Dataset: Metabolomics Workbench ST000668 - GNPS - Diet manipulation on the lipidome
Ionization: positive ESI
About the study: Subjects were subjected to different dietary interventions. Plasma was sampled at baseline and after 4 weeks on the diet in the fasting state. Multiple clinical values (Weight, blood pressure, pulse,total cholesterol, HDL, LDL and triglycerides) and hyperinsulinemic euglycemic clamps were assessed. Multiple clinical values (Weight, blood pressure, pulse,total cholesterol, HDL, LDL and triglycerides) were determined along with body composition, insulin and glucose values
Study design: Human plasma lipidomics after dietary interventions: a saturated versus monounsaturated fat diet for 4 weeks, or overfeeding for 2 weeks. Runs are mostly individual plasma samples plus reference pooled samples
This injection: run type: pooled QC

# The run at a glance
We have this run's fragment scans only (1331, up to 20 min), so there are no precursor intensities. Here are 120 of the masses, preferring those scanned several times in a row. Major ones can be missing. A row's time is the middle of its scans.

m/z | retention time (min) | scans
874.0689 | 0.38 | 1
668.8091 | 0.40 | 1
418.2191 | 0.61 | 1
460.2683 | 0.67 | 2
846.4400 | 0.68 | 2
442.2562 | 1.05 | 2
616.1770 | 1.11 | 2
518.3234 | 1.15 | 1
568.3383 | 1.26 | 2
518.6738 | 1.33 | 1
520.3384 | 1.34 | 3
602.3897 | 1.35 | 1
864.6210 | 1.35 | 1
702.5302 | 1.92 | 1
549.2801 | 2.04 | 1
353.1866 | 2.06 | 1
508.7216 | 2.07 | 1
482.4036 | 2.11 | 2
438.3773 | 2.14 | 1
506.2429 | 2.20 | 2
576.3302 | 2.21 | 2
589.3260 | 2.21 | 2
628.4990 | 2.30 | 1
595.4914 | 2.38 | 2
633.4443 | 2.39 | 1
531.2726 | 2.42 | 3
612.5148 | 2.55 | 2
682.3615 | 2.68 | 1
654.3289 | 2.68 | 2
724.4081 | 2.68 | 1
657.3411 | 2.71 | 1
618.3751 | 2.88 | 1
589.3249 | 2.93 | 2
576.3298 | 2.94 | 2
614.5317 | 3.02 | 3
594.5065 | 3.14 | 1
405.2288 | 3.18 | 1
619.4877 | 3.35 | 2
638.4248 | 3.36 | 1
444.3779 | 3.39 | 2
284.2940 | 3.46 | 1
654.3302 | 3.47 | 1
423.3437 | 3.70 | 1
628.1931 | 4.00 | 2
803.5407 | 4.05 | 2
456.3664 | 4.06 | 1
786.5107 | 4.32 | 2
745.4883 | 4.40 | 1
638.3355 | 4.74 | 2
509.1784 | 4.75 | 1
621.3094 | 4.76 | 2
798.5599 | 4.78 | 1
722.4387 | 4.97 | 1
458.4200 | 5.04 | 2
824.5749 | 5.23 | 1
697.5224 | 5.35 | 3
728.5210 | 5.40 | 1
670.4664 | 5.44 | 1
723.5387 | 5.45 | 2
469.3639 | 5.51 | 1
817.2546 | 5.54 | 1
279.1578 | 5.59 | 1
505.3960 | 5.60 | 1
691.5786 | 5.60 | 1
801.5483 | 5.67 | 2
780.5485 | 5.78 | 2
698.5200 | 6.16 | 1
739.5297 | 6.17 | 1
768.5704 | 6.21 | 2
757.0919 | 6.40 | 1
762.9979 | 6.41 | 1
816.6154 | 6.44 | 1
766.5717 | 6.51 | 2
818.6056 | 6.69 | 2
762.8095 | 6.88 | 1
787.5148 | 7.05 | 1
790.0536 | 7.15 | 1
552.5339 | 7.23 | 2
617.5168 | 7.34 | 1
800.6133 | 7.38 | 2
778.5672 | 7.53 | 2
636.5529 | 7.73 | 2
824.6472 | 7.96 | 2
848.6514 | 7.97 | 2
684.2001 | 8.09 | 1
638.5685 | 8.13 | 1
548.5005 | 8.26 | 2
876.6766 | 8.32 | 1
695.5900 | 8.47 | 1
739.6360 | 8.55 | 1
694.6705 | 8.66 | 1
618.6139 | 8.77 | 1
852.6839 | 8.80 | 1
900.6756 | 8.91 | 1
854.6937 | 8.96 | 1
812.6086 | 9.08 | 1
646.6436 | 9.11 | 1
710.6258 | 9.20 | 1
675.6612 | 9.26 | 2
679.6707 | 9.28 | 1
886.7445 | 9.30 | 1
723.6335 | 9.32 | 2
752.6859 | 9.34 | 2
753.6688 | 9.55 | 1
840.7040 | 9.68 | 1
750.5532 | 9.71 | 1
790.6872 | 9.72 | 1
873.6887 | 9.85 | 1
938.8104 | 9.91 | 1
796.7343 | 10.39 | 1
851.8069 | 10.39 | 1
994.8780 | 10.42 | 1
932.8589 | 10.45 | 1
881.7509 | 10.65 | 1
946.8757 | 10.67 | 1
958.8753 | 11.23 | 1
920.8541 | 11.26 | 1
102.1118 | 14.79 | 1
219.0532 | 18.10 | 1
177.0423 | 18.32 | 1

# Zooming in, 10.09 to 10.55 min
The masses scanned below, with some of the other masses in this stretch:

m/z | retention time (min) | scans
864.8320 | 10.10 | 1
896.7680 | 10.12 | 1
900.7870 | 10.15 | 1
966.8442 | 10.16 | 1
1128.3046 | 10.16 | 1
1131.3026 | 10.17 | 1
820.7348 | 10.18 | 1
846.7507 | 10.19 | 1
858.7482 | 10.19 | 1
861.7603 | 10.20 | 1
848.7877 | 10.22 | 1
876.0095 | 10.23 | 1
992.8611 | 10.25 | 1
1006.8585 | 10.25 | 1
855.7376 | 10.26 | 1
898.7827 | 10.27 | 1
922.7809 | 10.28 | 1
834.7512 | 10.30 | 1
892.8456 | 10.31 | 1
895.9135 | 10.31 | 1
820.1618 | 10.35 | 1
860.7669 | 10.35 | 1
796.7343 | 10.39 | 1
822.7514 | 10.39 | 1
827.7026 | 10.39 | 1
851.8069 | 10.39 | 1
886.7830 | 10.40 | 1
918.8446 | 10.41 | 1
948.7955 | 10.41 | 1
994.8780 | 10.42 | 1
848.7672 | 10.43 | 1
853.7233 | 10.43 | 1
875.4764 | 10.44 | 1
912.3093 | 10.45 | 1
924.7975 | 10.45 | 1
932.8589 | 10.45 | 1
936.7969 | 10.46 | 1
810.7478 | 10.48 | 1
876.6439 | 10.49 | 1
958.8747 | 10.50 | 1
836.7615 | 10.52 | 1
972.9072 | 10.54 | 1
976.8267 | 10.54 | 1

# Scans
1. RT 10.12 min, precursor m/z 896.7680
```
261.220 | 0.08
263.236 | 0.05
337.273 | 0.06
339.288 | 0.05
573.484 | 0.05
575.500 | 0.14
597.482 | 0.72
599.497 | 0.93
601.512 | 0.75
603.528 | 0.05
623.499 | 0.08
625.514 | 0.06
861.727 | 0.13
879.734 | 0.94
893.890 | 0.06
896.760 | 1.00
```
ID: Fragments: 861.727 C57H97O5+, 575.500 C37H67O4+. Formula only (level 4): ion C57H102NO6+; adduct uncertain.

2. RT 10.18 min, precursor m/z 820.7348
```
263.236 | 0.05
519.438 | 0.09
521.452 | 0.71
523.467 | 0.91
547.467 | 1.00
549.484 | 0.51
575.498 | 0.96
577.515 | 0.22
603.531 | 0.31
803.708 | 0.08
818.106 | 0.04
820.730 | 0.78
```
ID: Fragment formulas: 603.531 C39H71O4+, 549.484 C35H65O4+. Lipid: TG 48:2 (C51H94O6, [M+NH4]+).

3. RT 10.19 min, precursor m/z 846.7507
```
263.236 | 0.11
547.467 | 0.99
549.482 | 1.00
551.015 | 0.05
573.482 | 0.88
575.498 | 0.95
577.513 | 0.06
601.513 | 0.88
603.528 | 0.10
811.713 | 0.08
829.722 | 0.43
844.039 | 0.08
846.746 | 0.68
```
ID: Fragments: 829.722 C53H97O6+, 263.236 C18H31O+. triacylglycerol; TG 50:3; C53H96O6; [M+NH4]+.

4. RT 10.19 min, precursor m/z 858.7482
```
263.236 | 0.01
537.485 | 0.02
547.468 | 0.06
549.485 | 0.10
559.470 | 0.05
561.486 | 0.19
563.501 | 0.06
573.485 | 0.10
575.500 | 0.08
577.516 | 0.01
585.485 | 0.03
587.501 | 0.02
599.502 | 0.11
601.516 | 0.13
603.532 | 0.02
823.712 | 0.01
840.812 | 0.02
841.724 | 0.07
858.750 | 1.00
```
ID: Assigned product ions: 601.516 C39H69O4+, 561.486 C36H65O4+. Lipid: TG 51:4 (C54H96O6, [M+NH4]+).

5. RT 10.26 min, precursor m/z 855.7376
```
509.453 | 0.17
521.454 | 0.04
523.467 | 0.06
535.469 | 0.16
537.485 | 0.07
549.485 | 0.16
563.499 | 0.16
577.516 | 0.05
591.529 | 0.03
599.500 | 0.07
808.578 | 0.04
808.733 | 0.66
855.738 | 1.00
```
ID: Assigned ions: 563.499 C36H67O4+, 509.453 C32H61O4+. Best ion formula, uncertain: C55H99O6+.

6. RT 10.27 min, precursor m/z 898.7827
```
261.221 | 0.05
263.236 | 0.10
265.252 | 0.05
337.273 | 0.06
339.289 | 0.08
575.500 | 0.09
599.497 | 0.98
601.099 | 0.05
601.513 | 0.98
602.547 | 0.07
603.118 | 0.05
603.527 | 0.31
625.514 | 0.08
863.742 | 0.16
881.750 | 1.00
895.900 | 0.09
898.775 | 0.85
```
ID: Assigned product ions: 863.742 C57H99O5+, 575.500 C37H67O4+, 263.236 C18H31O+. Formula only (level 4): ion C57H104NO6+; adduct uncertain.

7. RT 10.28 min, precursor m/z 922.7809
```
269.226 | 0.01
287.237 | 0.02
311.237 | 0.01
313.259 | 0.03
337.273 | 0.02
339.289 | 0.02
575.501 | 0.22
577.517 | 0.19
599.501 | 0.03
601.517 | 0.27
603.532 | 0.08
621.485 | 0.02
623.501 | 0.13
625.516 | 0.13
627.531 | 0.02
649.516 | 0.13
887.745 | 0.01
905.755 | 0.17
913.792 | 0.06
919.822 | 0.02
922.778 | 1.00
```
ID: Fragment formulas: 601.517 C39H69O4+, 575.501 C37H67O4+. Level 3: TG 56:7 | C59H100O6 | [M+NH4]+.

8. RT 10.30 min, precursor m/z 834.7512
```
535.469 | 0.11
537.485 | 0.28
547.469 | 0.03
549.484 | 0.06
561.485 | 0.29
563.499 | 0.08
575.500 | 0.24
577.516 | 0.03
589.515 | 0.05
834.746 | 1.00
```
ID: Peaks explained: 575.500 C37H67O4+, 561.485 C36H65O4+, 537.485 C34H65O4+. Level 3: TG 49:2 | C52H96O6 | [M+NH4]+.

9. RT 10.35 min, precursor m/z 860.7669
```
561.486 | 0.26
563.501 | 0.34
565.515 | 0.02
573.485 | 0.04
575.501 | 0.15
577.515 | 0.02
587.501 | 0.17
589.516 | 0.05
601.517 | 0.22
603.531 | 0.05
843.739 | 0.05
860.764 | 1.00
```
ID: Fragments: 601.517 C39H69O4+, 587.501 C38H67O4+, 563.501 C36H67O4+, 561.486 C36H65O4+. triacylglycerol; TG 51:3; C54H98O6; [M+NH4]+.

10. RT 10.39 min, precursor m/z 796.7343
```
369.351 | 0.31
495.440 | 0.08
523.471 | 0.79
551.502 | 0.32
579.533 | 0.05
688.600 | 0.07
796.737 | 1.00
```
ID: Fragments: 551.502 C35H67O4+, 523.471 C33H63O4+. [M+NH4]+ of TG 46:0, C49H94O6 (rule-based lipid annotation).

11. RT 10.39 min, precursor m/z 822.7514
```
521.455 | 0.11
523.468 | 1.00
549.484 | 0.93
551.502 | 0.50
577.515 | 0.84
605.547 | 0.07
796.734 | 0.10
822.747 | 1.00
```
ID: Assigned product ions: 577.515 C37H69O4+, 549.484 C35H65O4+, 523.468 C33H63O4+. [M+NH4]+ of TG 48:1, C51H96O6 (rule-based lipid annotation).

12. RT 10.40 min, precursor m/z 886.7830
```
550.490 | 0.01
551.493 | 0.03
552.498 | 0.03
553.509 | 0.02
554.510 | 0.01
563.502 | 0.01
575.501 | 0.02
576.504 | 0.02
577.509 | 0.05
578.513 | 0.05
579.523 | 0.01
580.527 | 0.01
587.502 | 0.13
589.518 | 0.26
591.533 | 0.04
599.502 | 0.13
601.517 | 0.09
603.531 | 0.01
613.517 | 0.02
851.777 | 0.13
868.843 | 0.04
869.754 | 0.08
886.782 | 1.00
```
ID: Fragment formulas: 601.517 C39H69O4+, 599.502 C39H67O4+, 589.518 C38H69O4+, 587.502 C38H67O4+. The ion is C56H104NO6+. Confidence 1.00.

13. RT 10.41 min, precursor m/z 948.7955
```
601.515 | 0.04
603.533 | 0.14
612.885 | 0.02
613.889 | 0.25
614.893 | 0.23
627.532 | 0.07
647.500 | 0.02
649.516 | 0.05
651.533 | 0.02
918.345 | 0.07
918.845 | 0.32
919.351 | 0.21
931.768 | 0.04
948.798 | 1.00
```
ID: Fragment formulas: 649.516 C43H69O4+, 627.532 C41H71O4+, 603.533 C39H71O4+. Lipid: TG 58:8 (C61H102O6, [M+NH4]+).

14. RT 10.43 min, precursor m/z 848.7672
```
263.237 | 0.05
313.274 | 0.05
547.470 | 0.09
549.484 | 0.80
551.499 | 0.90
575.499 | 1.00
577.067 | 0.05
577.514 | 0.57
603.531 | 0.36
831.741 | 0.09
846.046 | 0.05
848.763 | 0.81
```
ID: Level 3: TG 50:2 | C53H98O6 | [M+NH4]+.

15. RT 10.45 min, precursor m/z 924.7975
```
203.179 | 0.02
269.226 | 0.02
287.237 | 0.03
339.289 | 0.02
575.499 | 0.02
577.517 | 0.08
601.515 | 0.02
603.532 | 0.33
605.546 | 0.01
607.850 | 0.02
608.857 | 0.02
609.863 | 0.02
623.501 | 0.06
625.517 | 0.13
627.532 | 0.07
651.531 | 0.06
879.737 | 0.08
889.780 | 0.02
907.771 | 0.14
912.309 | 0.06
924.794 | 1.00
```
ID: Peaks explained: 907.771 C59H103O6+, 625.517 C41H69O4+, 603.532 C39H71O4+. triacylglycerol; TG 56:6; C59H102O6; [M+NH4]+.

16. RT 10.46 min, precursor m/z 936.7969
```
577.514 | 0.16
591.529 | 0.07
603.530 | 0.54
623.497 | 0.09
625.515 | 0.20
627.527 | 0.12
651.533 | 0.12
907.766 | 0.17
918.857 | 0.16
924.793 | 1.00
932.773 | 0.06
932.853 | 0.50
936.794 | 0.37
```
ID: Assigned ions: 651.533 C43H71O4+, 625.515 C41H69O4+. Lipid: TG 57:7 (C60H102O6, [M+NH4]+).

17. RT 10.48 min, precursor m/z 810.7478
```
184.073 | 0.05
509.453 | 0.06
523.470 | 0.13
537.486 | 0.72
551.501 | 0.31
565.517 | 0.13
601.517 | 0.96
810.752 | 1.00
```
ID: Level 3: TG 47:0 | C50H96O6 | [M+NH4]+.

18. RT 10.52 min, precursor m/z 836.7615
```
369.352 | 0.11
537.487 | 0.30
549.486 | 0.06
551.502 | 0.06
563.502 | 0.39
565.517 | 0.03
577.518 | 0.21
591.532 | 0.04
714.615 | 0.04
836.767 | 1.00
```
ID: Fragment formulas: 577.518 C37H69O4+, 563.502 C36H67O4+, 537.487 C34H65O4+. Ion C52H102NO6+, likely [M+NH4]+ of C52H98O6; structure open. Confidence 0.98. Class: Glycerolipids.

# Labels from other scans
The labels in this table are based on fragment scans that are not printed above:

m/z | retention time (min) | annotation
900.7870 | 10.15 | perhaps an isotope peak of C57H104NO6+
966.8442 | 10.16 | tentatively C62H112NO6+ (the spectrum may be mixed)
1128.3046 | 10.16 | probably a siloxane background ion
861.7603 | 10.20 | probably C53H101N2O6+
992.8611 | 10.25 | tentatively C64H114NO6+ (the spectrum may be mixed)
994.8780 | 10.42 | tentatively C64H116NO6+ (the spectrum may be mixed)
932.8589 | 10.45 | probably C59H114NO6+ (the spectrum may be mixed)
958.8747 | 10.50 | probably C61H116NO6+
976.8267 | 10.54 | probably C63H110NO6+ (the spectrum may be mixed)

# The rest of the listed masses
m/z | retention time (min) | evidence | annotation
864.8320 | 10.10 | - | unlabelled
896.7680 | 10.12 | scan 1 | C57H102NO6+
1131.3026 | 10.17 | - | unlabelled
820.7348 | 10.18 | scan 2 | TG 48:2, C51H94O6 [M+NH4]+
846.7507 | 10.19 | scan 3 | TG 50:3, C53H96O6 [M+NH4]+
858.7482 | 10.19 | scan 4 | TG 51:4, C54H96O6 [M+NH4]+
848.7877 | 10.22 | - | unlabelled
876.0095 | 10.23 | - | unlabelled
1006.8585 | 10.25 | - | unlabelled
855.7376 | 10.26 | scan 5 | tentatively C55H99O6+
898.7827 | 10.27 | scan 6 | C57H104NO6+
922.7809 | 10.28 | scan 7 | TG 56:7, C59H100O6 [M+NH4]+
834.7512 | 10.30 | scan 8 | TG 49:2, C52H96O6 [M+NH4]+
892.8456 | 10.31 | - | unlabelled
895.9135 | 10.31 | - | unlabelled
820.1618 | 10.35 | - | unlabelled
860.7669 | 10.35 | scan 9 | TG 51:3, C54H98O6 [M+NH4]+
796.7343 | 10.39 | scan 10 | TG 46:0, C49H94O6 [M+NH4]+
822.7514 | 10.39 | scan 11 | TG 48:1, C51H96O6 [M+NH4]+
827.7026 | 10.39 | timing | probably [M+Na]+ of the molecule that gives 822.7514 (TG 48:1)
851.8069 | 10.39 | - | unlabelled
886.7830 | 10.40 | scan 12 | C56H104NO6+
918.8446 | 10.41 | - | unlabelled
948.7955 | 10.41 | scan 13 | TG 58:8, C61H102O6 [M+NH4]+
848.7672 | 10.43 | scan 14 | TG 50:2, C53H98O6 [M+NH4]+
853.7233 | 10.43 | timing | probably [M+Na]+ of the molecule that gives 848.7672 (TG 50:2)
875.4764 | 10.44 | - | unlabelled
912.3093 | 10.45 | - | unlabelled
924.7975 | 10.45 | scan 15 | TG 56:6, C59H102O6 [M+NH4]+
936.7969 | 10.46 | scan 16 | TG 57:7, C60H102O6 [M+NH4]+
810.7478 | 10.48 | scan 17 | TG 47:0, C50H96O6 [M+NH4]+
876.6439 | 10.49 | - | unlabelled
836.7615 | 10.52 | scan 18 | probably C52H98O6 [M+NH4]+
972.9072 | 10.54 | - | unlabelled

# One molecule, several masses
- At 10.39 min, 2 masses probably come from one molecule, TG 48:1 (C51H96O6): 822.7514 [M+NH4]+ and 827.7026 [M+Na]+.
- At 10.43 min, 2 masses probably come from one molecule, TG 50:2 (C53H98O6): 848.7672 [M+NH4]+ and 853.7233 [M+Na]+.